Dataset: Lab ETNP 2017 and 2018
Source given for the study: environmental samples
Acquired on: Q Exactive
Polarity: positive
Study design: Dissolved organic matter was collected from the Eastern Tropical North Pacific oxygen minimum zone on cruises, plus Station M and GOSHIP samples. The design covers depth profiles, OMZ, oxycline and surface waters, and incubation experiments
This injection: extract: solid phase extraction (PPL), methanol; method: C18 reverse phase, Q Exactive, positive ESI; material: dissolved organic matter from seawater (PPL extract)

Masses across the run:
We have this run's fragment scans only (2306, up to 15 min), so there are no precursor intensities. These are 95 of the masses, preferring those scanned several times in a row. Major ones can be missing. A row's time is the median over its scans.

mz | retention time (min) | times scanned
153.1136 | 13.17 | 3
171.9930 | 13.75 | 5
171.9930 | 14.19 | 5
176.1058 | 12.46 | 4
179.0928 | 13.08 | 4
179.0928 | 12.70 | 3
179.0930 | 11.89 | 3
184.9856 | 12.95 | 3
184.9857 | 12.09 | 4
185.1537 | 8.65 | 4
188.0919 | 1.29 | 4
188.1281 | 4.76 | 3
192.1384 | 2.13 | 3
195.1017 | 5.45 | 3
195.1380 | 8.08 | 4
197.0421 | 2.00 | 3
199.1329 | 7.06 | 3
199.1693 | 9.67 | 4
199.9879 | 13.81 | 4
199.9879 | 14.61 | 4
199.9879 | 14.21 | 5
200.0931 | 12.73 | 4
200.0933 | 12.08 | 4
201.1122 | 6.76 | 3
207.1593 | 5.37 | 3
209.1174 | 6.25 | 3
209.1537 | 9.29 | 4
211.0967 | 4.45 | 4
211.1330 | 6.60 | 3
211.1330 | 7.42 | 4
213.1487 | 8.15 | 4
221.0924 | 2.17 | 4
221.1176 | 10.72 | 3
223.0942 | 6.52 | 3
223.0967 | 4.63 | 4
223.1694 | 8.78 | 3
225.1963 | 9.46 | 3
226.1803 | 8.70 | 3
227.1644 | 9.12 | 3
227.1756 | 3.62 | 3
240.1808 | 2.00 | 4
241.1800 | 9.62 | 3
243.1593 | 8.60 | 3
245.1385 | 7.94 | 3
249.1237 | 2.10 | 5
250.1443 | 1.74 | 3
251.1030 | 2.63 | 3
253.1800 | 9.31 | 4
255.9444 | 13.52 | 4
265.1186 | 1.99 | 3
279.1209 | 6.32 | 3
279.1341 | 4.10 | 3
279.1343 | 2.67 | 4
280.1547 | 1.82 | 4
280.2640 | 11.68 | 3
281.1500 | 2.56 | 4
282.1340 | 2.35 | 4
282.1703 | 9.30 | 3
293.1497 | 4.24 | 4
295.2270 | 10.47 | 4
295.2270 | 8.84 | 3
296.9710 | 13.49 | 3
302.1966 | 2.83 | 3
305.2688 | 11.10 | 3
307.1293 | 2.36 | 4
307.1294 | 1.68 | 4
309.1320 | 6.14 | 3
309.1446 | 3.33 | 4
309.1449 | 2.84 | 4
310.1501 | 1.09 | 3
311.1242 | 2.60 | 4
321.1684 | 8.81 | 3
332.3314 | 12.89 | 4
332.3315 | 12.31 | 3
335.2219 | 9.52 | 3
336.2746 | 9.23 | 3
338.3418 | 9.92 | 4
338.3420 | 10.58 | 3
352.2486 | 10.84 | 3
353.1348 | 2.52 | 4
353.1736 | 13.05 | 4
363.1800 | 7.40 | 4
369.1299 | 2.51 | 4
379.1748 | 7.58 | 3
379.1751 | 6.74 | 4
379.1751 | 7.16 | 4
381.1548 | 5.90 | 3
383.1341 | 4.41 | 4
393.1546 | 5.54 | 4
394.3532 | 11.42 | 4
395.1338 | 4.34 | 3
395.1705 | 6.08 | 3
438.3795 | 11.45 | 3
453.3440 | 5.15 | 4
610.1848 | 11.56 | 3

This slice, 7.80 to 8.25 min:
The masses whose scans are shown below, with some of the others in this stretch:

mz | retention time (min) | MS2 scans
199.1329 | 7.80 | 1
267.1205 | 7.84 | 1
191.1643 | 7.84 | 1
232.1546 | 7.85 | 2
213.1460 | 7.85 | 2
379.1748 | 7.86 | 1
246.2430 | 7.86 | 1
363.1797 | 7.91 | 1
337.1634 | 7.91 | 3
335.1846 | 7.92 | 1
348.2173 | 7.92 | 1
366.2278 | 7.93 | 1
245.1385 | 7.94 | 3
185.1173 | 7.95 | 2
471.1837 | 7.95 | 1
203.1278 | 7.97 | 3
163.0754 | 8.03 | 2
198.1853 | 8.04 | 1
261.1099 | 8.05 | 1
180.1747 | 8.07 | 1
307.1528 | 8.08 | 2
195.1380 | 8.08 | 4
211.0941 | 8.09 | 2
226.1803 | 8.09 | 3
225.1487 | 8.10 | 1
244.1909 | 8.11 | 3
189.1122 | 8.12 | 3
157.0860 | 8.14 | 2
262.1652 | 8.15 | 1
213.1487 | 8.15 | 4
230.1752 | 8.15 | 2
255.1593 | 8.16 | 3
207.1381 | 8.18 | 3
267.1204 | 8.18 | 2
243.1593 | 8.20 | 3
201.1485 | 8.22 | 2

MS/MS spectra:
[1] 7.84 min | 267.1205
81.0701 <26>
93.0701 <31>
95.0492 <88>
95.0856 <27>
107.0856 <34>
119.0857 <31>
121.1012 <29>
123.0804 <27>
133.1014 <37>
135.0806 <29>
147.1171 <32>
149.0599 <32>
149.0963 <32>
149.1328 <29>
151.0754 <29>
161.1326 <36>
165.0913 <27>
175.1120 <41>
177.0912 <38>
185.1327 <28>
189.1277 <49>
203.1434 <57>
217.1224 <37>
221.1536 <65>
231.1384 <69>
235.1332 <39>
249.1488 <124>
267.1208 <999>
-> Best ion formula, uncertain: C12H20NaO5+. (p = 0.61).
Fragment ions:
  267.1208: C12H20NaO5+ precursor
  177.0912: C11H13O2+
  175.1120: C12H15O+
  165.0913: C10H13O2+
  151.0754: C9H11O2+
  149.1328: C11H17+
  149.0963: C10H13O+
  149.0599: C9H9O2+
  147.1171: C11H15+
  135.0806: C9H11O+
  133.1014: C10H13+
  123.0804: C8H11O+
  121.1012: C9H13+
  119.0857: C9H11+
  107.0856: C8H11+
  95.0856: C7H11+
  95.0492: C6H7O+
  93.0701: C7H9+
  81.0701: C6H9+

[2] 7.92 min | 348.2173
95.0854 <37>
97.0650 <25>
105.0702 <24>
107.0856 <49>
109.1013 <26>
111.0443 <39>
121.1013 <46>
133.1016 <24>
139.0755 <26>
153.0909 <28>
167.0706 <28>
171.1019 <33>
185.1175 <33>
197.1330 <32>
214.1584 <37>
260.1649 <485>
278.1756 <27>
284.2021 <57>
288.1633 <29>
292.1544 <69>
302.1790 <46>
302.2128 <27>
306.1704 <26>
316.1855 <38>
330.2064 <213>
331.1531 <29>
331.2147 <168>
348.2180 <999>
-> Ion formula C20H30NO4+; adduct and structure open. (p = 1.00).
Fragment ions:
  348.2180: C20H30NO4+ precursor
  331.2147: C20H29NO3+•
  330.2064: C20H28NO3+ (loss of H2O)
  306.1704: C17H24NO4+ (loss of C3H6)
  302.2128: C19H28NO2+ (loss of CH2O2)
  292.1544: C16H22NO4+ (loss of C4H8)
  284.2021: C19H26NO+ (loss of CH2O2 + H2O)
  278.1756: C16H24NO3+ (loss of C4H6O)
  260.1649: C16H22NO2+ (loss of C4H8O2)
  214.1584: C15H20N+
  197.1330: C15H17+
  185.1175: C10H17O3+
  171.1019: C9H15O3+
  167.0706: C9H11O3+
  153.0909: C9H13O2+
  139.0755: C8H11O2+
  133.1016: C10H13+
  121.1013: C9H13+
  111.0443: C6H7O2+
  109.1013: C8H13+
  107.0856: C8H11+
  105.0702: C8H9+
  97.0650: C6H9O+
  95.0854: C7H11+

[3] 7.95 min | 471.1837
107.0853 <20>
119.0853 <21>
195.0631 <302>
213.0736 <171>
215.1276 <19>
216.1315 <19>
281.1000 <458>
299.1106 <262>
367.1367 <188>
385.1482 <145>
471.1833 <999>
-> [M+Na]+ of C20H32O11; a weak lead is CC(O)CC(=O)OC(C)CC(=O)OC(C)CC(=O)OC(C)CC(=O)OC(C)CC(=O)O or something close to it. (p = 0.52). Likely class: Carboxylic acids and derivatives.
Fragment ions:
  471.1833: C20H32NaO11+ precursor
  385.1482: C16H26NaO9+ (loss of C4H6O2)
  367.1367: C16H24NaO8+
  299.1106: C12H20NaO7+
  281.1000: C12H18NaO6+
  215.1276: C11H19O4+
  213.0736: C8H14NaO5+
  195.0631: C8H12NaO4+
  119.0853: C9H11+
  107.0853: C8H11+
Possible structures for C20H32O11 [M+Na]+ (probability):
  45% CC(O)CC(=O)OC(C)CC(=O)OC(C)CC(=O)OC(C)CC(=O)OC(C)CC(=O)O
  55% something else

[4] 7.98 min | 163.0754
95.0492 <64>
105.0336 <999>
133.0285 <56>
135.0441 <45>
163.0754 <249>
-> Ion formula C10H11O2+; adduct and structure open. (p = 1.00).
Fragment ions:
  163.0754: C10H11O2+ precursor
  135.0441: C8H7O2+ (loss of C2H4)
  133.0285: C8H5O2+ (loss of C2H6)
  105.0336: C7H5O+ (loss of C3H6O)
  95.0492: C6H7O+ (loss of C4H4O)

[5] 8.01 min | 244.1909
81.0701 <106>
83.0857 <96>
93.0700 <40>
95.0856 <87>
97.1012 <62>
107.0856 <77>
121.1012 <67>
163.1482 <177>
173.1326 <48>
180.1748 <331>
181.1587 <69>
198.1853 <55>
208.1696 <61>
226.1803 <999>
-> C13H26NO3+; most likely C13H25NO3 as [M+H]+. No structure assigned. (p = 0.99). Likely class: Fatty Acyls.
Fragment ions:
  226.1803: C13H24NO2+ (loss of H2O)
  208.1696: C13H22NO+ (loss of 2 H2O)
  198.1853: C12H24NO+ (loss of CH2O2)
  181.1587: C12H21O+ (loss of CH5NO2)
  180.1748: C12H22N+ (loss of CH2O2 + H2O)
  173.1326: C13H17+
  163.1482: C12H19+
  121.1012: C9H13+
  107.0856: C8H11+
  97.1012: C7H13+
  95.0856: C7H11+
  93.0700: C7H9+
  83.0857: C6H11+
  81.0701: C6H9+
Possible structures for C13H25NO3 [M+H]+ (probability):
  21% 13-amino-13-oxotridecanoic acid, NC(=O)CCCCCCCCCCCC(=O)O (in silico)
  79% something else

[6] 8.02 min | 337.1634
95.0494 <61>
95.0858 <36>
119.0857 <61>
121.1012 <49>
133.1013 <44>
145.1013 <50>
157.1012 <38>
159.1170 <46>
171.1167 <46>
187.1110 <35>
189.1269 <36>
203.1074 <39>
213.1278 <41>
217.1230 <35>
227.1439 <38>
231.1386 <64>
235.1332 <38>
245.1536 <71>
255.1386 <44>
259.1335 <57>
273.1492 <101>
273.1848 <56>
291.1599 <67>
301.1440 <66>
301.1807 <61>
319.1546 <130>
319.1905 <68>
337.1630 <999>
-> C18H25O6+; most likely C18H24O6 as [M+H]+. No structure assigned. (p = 0.97).
Fragment ions:
  337.1630: C18H25O6+ precursor
  319.1546: C18H23O5+ (loss of H2O)
  301.1440: C18H21O4+ (loss of 2 H2O)
  291.1599: C17H23O4+ (loss of CH2O2)
  273.1492: C17H21O3+ (loss of CH2O2 + H2O)
  259.1335: C16H19O3+ (loss of C2H6O3)
  255.1386: C17H19O2+
  245.1536: C16H21O2+ (loss of C2H4O4)
  235.1332: C14H19O3+
  231.1386: C15H19O2+
  227.1439: C16H19O+
  217.1230: C14H17O2+
  213.1278: C15H17O+
  203.1074: C13H15O2+
  189.1269: C13H17O+
  187.1110: C13H15O+
  171.1167: C13H15+
  159.1170: C12H15+
  157.1012: C12H13+
  145.1013: C11H13+
  133.1013: C10H13+
  121.1012: C9H13+
  119.0857: C9H11+
  95.0858: C7H11+
  95.0494: C6H7O+

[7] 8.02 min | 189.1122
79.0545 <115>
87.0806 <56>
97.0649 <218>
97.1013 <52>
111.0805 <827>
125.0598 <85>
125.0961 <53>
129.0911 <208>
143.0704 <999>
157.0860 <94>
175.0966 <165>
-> C9H17O4+; most likely C9H16O4 as [M+H]+. No structure assigned. (p = 0.98).
Fragment ions:
  175.0966: C8H15O4+ (loss of CH2)
  157.0860: C8H13O3+ (loss of CH4O)
  143.0704: C7H11O3+ (loss of C2H6O)
  129.0911: C7H13O2+ (loss of C2H4O2)
  125.0961: C8H13O+ (loss of CH2O2 + H2O)
  125.0598: C7H9O2+
  111.0805: C7H11O+ (loss of C2H6O3)
  97.1013: C7H13+ (loss of C2H4O4)
  97.0649: C6H9O+ (loss of C3H8O3)
  87.0806: C5H11O+
  79.0545: C6H7+

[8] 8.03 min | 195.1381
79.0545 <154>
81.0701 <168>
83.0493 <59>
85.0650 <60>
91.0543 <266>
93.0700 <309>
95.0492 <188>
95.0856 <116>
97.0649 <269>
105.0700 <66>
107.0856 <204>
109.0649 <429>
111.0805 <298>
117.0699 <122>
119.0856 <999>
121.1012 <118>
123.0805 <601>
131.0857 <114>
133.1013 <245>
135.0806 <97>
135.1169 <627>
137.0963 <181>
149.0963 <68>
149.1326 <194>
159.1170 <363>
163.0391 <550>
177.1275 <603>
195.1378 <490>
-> Ion formula C12H19O2+; adduct and structure open. (p = 1.00).
Fragment ions:
  195.1378: C12H19O2+ precursor
  177.1275: C12H17O+ (loss of H2O)
  159.1170: C12H15+ (loss of 2 H2O)
  149.1326: C11H17+ (loss of CH2O2)
  149.0963: C10H13O+ (loss of C2H6O)
  137.0963: C9H13O+ (loss of C3H6O)
  135.1169: C10H15+ (loss of C2H4O2)
  135.0806: C9H11O+ (loss of C3H8O)
  133.1013: C10H13+ (loss of C2H6O2)
  131.0857: C10H11+
  123.0805: C8H11O+ (loss of C4H8O)
  121.1012: C9H13+ (loss of C3H6O2)
  119.0856: C9H11+ (loss of C3H8O2)
  117.0699: C9H9+
  111.0805: C7H11O+ (loss of C5H8O)
  109.0649: C7H9O+ (loss of C5H10O)
  107.0856: C8H11+ (loss of C4H8O2)
  105.0700: C8H9+ (loss of C4H10O2)
  97.0649: C6H9O+ (loss of C6H10O)
  95.0856: C7H11+
  95.0492: C6H7O+
  93.0700: C7H9+
  91.0543: C7H7+
  85.0650: C5H9O+
  83.0493: C5H7O+
  81.0701: C6H9+
  79.0545: C6H7+

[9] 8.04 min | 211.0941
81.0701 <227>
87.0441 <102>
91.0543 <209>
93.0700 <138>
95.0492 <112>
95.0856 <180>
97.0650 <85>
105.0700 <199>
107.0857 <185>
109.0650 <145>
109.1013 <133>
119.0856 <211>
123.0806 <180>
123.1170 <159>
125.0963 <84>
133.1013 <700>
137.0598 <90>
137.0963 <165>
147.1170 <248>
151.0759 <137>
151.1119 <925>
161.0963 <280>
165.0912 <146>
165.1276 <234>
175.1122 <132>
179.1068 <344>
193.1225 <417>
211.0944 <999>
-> C9H16NaO4+; most likely C9H16O4 as [M+Na]+. No structure assigned.

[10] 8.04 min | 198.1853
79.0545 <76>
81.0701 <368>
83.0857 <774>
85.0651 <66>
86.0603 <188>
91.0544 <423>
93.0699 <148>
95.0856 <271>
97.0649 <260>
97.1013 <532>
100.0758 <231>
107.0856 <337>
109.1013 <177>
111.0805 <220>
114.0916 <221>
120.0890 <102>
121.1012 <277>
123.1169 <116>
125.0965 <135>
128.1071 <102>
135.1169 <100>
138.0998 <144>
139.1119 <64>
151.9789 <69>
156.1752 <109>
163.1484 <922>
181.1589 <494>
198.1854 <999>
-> Ion formula C12H24NO+; adduct and structure open. (p = 1.00).
Fragment ions:
  198.1854: C12H24NO+ precursor
  181.1589: C12H21O+ (loss of NH3)
  163.1484: C12H19+ (loss of H2O + NH3)
  156.1752: C10H22N+ (loss of C2H2O)
  139.1119: C9H15O+ (loss of C3H9N)
  135.1169: C10H15+
  128.1071: C7H14NO+ (loss of C5H10)
  125.0965: C8H13O+ (loss of C4H11N)
  123.1169: C9H15+ (loss of C3H9NO)
  121.1012: C9H13+
  114.0916: C6H12NO+ (loss of C6H12)
  111.0805: C7H11O+ (loss of C5H13N)
  109.1013: C8H13+ (loss of C4H11NO)
  107.0856: C8H11+
  100.0758: C5H10NO+ (loss of C7H14)
  97.1013: C7H13+
  97.0649: C6H9O+
  95.0856: C7H11+
  93.0699: C7H9+
  91.0544: C7H7+
  86.0603: C4H8NO+
  85.0651: C5H9O+
  83.0857: C6H11+
  81.0701: C6H9+
  79.0545: C6H7+

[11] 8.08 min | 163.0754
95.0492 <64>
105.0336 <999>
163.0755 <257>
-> Ion formula C10H11O2+; adduct and structure open. (p = 1.00).
Fragment ions:
  163.0755: C10H11O2+ precursor
  105.0336: C7H5O+ (loss of C3H6O)
  95.0492: C6H7O+ (loss of C4H4O)

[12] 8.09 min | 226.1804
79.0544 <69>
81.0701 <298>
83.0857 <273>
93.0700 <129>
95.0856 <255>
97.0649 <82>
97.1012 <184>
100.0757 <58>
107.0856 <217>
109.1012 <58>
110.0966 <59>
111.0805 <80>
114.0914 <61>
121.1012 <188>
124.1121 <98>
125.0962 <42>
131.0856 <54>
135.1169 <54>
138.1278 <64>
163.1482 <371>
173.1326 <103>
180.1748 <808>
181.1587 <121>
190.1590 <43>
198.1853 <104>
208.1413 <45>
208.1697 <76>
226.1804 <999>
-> Elutes with scan 5, and the two masses fit one molecule, C13H25NO3, as [M+H]+ there and [M+H-H2O]+ here. So this ion is probably C13H24NO2+.
Fragment ions:
  226.1804: C13H24NO2+ precursor
  208.1697: C13H22NO+ (loss of H2O)
  190.1590: C13H20N+ (loss of 2 H2O)
  181.1587: C12H21O+ (loss of CH3NO)
  180.1748: C12H22N+ (loss of CH2O2)
  173.1326: C13H17+ (loss of 2 H2O + NH3)
  163.1482: C12H19+ (loss of CH5NO2)
  138.1278: C9H16N+ (loss of C4H8O2)
  135.1169: C10H15+ (loss of C3H9NO2)
  131.0856: C10H11+
  125.0962: C8H13O+
  124.1121: C8H14N+
  121.1012: C9H13+
  114.0914: C6H12NO+
  111.0805: C7H11O+
  110.0966: C7H12N+
  109.1012: C8H13+
  107.0856: C8H11+
  100.0757: C5H10NO+
  97.1012: C7H13+
  97.0649: C6H9O+
  95.0856: C7H11+
  93.0700: C7H9+
  83.0857: C6H11+
  81.0701: C6H9+
  79.0544: C6H7+

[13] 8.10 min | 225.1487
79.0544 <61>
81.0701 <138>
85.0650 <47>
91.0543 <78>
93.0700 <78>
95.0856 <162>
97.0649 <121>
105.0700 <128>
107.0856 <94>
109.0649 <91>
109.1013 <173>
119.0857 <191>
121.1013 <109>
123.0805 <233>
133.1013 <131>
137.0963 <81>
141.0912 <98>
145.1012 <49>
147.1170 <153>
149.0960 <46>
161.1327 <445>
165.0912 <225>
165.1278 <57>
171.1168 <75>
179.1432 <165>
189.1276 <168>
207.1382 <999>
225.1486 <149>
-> Ion formula C13H21O3+; adduct and structure open. (p = 1.00).
Fragment ions:
  225.1486: C13H21O3+ precursor
  207.1382: C13H19O2+ (loss of H2O)
  189.1276: C13H17O+ (loss of 2 H2O)
  179.1432: C12H19O+ (loss of CH2O2)
  171.1168: C13H15+ (loss of 3 H2O)
  165.1278: C11H17O+ (loss of C2H4O2)
  165.0912: C10H13O2+ (loss of C3H8O)
  161.1327: C12H17+ (loss of CH2O2 + H2O)
  149.0960: C10H13O+ (loss of C3H8O2)
  147.1170: C11H15+ (loss of C2H6O3)
  145.1012: C11H13+
  141.0912: C8H13O2+ (loss of C5H8O)
  137.0963: C9H13O+ (loss of C4H8O2)
  133.1013: C10H13+ (loss of C3H8O3)
  123.0805: C8H11O+
  121.1013: C9H13+
  119.0857: C9H11+
  109.1013: C8H13+
  109.0649: C7H9O+
  107.0856: C8H11+
  105.0700: C8H9+
  97.0649: C6H9O+
  95.0856: C7H11+
  93.0700: C7H9+
  91.0543: C7H7+
  85.0650: C5H9O+
  81.0701: C6H9+
  79.0544: C6H7+

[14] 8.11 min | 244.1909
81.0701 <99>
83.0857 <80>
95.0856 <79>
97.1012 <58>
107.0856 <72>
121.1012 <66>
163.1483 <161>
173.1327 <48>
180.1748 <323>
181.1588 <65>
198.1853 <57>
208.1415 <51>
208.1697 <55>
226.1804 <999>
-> C13H26NO3+; most likely C13H25NO3 as [M+H]+. No structure assigned. (p = 0.98). Likely class: Fatty Acyls.
Fragment ions:
  226.1804: C13H24NO2+ (loss of H2O)
  208.1697: C13H22NO+ (loss of 2 H2O)
  198.1853: C12H24NO+ (loss of CH2O2)
  181.1588: C12H21O+ (loss of CH5NO2)
  180.1748: C12H22N+ (loss of CH2O2 + H2O)
  173.1327: C13H17+
  163.1483: C12H19+
  121.1012: C9H13+
  107.0856: C8H11+
  97.1012: C7H13+
  95.0856: C7H11+
  83.0857: C6H11+
  81.0701: C6H9+
Possible structures for C13H25NO3 [M+H]+ (probability):
  21% 13-amino-13-oxotridecanoic acid, NC(=O)CCCCCCCCCCCC(=O)O (in silico)
  79% something else

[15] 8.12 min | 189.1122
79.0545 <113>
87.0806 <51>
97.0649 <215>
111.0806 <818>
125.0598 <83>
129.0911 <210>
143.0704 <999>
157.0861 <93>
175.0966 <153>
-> C9H17O4+; most likely C9H16O4 as [M+H]+. No structure assigned. (p = 0.97).
Fragment ions:
  175.0966: C8H15O4+ (loss of CH2)
  157.0861: C8H13O3+ (loss of CH4O)
  143.0704: C7H11O3+ (loss of C2H6O)
  129.0911: C7H13O2+ (loss of C2H4O2)
  125.0598: C7H9O2+
  111.0806: C7H11O+ (loss of C2H6O3)
  97.0649: C6H9O+ (loss of C3H8O3)
  87.0806: C5H11O+
  79.0545: C6H7+

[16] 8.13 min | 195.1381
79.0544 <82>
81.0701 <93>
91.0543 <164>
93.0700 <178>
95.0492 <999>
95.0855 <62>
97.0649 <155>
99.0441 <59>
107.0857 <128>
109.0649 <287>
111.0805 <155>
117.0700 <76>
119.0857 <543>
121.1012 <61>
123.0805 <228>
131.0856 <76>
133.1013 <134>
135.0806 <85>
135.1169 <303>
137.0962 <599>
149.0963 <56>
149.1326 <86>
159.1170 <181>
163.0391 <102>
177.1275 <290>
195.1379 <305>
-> Ion formula C12H19O2+; adduct and structure open. (p = 1.00).
Fragment ions:
  195.1379: C12H19O2+ precursor
  177.1275: C12H17O+ (loss of H2O)
  159.1170: C12H15+ (loss of 2 H2O)
  149.1326: C11H17+ (loss of CH2O2)
  149.0963: C10H13O+ (loss of C2H6O)
  137.0962: C9H13O+ (loss of C3H6O)
  135.1169: C10H15+ (loss of C2H4O2)
  135.0806: C9H11O+ (loss of C3H8O)
  133.1013: C10H13+ (loss of C2H6O2)
  131.0856: C10H11+
  123.0805: C8H11O+ (loss of C4H8O)
  121.1012: C9H13+ (loss of C3H6O2)
  119.0857: C9H11+ (loss of C3H8O2)
  117.0700: C9H9+
  111.0805: C7H11O+ (loss of C5H8O)
  109.0649: C7H9O+ (loss of C5H10O)
  107.0857: C8H11+ (loss of C4H8O2)
  99.0441: C5H7O2+ (loss of C7H12)
  97.0649: C6H9O+ (loss of C6H10O)
  95.0855: C7H11+
  95.0492: C6H7O+
  93.0700: C7H9+
  91.0543: C7H7+
  81.0701: C6H9+
  79.0544: C6H7+

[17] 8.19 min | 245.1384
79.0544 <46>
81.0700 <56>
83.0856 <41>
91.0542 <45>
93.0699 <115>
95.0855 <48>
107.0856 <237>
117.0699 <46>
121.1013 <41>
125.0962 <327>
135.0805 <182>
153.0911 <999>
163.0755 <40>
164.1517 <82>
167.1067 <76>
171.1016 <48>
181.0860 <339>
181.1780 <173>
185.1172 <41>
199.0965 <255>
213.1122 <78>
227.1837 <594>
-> Ion formula C12H21O5+; adduct and structure open. Another ion of the same compound would help confirm this. (p = 0.94).
Fragment ions:
  213.1122: C11H17O4+ (loss of CH4O)
  199.0965: C10H15O4+ (loss of C2H6O)
  185.1172: C10H17O3+ (loss of C2H4O2)
  181.0860: C10H13O3+
  171.1016: C9H15O3+ (loss of C3H6O2)
  167.1067: C10H15O2+ (loss of C2H6O3)
  163.0755: C10H11O2+
  153.0911: C9H13O2+ (loss of C3H8O3)
  135.0805: C9H11O+
  125.0962: C8H13O+
  121.1013: C9H13+
  117.0699: C9H9+
  107.0856: C8H11+
  95.0855: C7H11+
  93.0699: C7H9+
  91.0542: C7H7+
  83.0856: C6H11+
  81.0700: C6H9+
  79.0544: C6H7+

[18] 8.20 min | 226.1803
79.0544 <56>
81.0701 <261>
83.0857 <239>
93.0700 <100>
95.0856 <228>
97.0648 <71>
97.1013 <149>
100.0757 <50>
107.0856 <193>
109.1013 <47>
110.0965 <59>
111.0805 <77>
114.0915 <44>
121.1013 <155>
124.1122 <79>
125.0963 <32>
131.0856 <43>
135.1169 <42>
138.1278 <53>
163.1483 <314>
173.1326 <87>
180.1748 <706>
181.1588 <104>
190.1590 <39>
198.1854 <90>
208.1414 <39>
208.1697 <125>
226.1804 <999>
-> Comes out with scan 5, and the two masses fit one molecule, C13H25NO3, as [M+H]+ there and [M+H-H2O]+ here. That would make the ion C13H24NO2+.
Fragment ions:
  226.1804: C13H24NO2+ precursor
  208.1697: C13H22NO+ (loss of H2O)
  190.1590: C13H20N+ (loss of 2 H2O)
  181.1588: C12H21O+ (loss of CH3NO)
  180.1748: C12H22N+ (loss of CH2O2)
  173.1326: C13H17+ (loss of 2 H2O + NH3)
  163.1483: C12H19+ (loss of CH5NO2)
  138.1278: C9H16N+ (loss of C4H8O2)
  135.1169: C10H15+ (loss of C3H9NO2)
  131.0856: C10H11+
  125.0963: C8H13O+
  124.1122: C8H14N+
  121.1013: C9H13+
  114.0915: C6H12NO+
  111.0805: C7H11O+
  110.0965: C7H12N+
  109.1013: C8H13+
  107.0856: C8H11+
  100.0757: C5H10NO+
  97.1013: C7H13+
  97.0648: C6H9O+
  95.0856: C7H11+
  93.0700: C7H9+
  83.0857: C6H11+
  81.0701: C6H9+
  79.0544: C6H7+

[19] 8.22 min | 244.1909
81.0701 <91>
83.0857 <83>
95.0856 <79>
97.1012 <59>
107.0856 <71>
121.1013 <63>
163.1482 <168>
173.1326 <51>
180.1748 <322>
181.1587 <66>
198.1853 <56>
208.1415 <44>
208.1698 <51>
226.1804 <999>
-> C13H26NO3+; most likely C13H25NO3 as [M+H]+. No structure assigned. (p = 0.98). Likely class: Fatty Acyls.
Fragment ions:
  226.1804: C13H24NO2+ (loss of H2O)
  208.1698: C13H22NO+ (loss of 2 H2O)
  198.1853: C12H24NO+ (loss of CH2O2)
  181.1587: C12H21O+ (loss of CH5NO2)
  180.1748: C12H22N+ (loss of CH2O2 + H2O)
  173.1326: C13H17+
  163.1482: C12H19+
  121.1013: C9H13+
  107.0856: C8H11+
  97.1012: C7H13+
  95.0856: C7H11+
  83.0857: C6H11+
  81.0701: C6H9+
Possible structures for C13H25NO3 [M+H]+ (probability):
  21% 13-amino-13-oxotridecanoic acid, NC(=O)CCCCCCCCCCCC(=O)O (in silico)
  79% something else

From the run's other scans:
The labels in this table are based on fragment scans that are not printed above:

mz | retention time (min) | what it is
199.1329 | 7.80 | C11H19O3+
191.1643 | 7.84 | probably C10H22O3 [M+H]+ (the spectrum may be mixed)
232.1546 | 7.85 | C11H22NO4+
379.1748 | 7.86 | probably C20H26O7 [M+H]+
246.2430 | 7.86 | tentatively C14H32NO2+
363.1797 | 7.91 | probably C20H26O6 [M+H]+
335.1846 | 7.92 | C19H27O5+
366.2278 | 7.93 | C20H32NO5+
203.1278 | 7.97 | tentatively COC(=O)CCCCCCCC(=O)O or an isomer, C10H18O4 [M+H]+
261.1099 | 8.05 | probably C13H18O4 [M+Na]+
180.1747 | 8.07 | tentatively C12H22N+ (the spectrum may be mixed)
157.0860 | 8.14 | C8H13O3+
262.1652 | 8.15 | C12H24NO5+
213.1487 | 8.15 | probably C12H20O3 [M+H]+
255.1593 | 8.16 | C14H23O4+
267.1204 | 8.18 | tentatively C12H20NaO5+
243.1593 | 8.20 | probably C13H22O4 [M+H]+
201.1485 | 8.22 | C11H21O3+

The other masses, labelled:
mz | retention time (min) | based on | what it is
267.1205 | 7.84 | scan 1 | tentatively C12H20NaO5+
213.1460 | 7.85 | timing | probably [M+Na]+ of the molecule that gives 191.1643 (C10H22O3)
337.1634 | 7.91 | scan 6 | probably C18H24O6 [M+H]+
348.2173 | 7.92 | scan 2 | C20H30NO4+
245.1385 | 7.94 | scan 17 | probably C12H21O5+
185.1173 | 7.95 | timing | probably [M+H-H2O]+ of the molecule that gives 203.1278 (tentatively COC(=O)CCCCCCCC(=O)O or an isomer)
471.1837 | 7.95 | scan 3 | tentatively CC(O)CC(=O)OC(C)CC(=O)OC(C)CC(=O)OC(C)CC(=O)OC(C)CC(=O)O or an isomer, C20H32O11 [M+Na]+
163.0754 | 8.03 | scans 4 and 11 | C10H11O2+
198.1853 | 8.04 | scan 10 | C12H24NO+
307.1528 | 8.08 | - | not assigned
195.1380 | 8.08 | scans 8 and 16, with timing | probably [M+H-H2O]+ of the molecule that gives 213.1487 (C12H20O3)
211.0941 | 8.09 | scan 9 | probably C9H16O4 [M+Na]+
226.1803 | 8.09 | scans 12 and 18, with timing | probably [M+H-H2O]+ of the molecule that gives 244.1909 (C13H25NO3)
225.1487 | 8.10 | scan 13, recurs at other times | C13H21O3+ (perhaps background, or a peak's tail)
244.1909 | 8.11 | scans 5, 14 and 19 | probably C13H25NO3 [M+H]+
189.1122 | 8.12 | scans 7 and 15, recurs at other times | probably C9H16O4 [M+H]+ (perhaps background, or a peak's tail)
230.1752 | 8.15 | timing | probably [M+NH4]+ of the molecule that gives 213.1487 (C12H20O3)
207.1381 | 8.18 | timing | probably [M+H-2H2O]+ of the molecule that gives 243.1593 (C13H22O4)

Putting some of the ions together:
- At 7.84 min, 2 masses probably come from one molecule, C10H22O3: 191.1643 [M+H]+ and 213.1460 [M+Na]+.
- At 7.97 min, 2 masses probably come from one molecule, tentatively COC(=O)CCCCCCCC(=O)O or an isomer (C10H18O4): 203.1278 [M+H]+ and 185.1173 [M+H-H2O]+.
- At 8.11 min, 2 masses probably come from one molecule, C13H25NO3: 244.1909 [M+H]+ and 226.1803 [M+H-H2O]+.
- At 8.15 min, 3 masses probably come from one molecule, C12H20O3: 213.1487 [M+H]+, 230.1752 [M+NH4]+ and 195.1380 [M+H-H2O]+.
- At 8.20 min, 2 masses probably come from one molecule, C13H22O4: 243.1593 [M+H]+ and 207.1381 [M+H-2H2O]+.